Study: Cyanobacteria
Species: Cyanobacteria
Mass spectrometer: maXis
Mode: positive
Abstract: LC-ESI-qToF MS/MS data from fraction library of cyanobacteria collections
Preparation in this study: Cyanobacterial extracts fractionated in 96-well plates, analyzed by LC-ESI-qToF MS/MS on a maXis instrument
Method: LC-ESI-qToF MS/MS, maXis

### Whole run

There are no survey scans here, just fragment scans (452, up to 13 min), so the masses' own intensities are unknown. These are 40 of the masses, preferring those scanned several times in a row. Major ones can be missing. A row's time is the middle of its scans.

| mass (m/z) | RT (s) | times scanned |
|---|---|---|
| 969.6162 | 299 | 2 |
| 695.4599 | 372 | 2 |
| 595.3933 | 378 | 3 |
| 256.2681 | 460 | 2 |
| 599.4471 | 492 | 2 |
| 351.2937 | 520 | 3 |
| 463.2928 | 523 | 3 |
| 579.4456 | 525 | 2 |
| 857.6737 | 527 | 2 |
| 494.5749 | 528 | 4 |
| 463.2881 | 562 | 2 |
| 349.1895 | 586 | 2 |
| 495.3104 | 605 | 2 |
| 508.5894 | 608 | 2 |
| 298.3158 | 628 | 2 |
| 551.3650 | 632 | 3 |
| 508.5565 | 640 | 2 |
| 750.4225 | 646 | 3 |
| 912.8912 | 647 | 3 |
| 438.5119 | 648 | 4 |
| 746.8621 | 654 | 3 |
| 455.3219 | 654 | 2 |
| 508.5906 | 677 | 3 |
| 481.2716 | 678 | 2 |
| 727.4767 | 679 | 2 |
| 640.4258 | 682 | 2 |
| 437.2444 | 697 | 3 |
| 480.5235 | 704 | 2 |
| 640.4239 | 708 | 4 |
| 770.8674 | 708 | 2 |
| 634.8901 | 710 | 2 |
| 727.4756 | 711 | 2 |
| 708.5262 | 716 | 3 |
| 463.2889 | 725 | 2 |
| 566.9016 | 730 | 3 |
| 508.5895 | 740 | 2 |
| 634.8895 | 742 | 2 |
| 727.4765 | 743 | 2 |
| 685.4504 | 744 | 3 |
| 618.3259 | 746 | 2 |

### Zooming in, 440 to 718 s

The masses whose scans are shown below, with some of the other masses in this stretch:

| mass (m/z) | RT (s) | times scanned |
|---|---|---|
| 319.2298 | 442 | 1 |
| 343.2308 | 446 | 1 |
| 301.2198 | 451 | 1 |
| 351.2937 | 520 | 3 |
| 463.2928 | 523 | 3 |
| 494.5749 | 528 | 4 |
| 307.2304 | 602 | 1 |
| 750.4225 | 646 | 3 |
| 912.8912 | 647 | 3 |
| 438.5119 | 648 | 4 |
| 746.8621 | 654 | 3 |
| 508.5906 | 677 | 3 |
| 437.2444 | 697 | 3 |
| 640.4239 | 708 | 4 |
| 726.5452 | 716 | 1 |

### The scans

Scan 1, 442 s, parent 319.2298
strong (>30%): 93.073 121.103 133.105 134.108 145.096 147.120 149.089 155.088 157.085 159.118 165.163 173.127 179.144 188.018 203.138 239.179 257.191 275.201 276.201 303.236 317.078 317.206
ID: Tentative composition C20H31O3+.

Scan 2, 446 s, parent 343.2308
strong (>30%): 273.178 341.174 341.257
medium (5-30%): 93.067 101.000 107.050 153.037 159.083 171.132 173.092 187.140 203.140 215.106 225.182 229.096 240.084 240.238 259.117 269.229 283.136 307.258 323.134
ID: Tentative composition C22H31O3+. A better scan would help confirm this.

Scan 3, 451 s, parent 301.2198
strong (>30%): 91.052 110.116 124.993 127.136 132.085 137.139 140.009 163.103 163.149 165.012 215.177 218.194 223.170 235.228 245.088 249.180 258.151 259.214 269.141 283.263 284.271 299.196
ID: Tentative composition C20H29O2+. A better scan would help confirm this.

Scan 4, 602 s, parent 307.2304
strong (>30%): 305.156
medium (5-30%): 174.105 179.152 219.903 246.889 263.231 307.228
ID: Tentative composition C19H31O3+. A better scan would help confirm this. Some main peaks are unassigned, so the spectrum may be mixed.

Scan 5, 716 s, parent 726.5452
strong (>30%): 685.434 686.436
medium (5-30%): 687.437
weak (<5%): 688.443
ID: Tentative composition C41H77NO7P+. Some main peaks are unassigned, so the spectrum may be mixed.

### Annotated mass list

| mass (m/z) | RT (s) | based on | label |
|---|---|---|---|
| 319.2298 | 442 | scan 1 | tentatively C20H31O3+ |
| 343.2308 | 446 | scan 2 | tentatively C22H31O3+ |
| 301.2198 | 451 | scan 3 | tentatively C20H29O2+ |
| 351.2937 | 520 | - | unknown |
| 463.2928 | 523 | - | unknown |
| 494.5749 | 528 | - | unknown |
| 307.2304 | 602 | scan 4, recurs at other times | tentatively C19H31O3+ (the spectrum may be mixed) (perhaps background, or a peak's tail) |
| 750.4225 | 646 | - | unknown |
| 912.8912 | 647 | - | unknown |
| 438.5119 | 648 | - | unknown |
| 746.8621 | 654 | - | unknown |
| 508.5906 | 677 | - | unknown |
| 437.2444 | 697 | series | likely an ethoxylated polymer, in a series with steps of C2H4O |
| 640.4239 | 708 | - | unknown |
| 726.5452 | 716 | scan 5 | tentatively C41H77NO7P+ (the spectrum may be mixed) |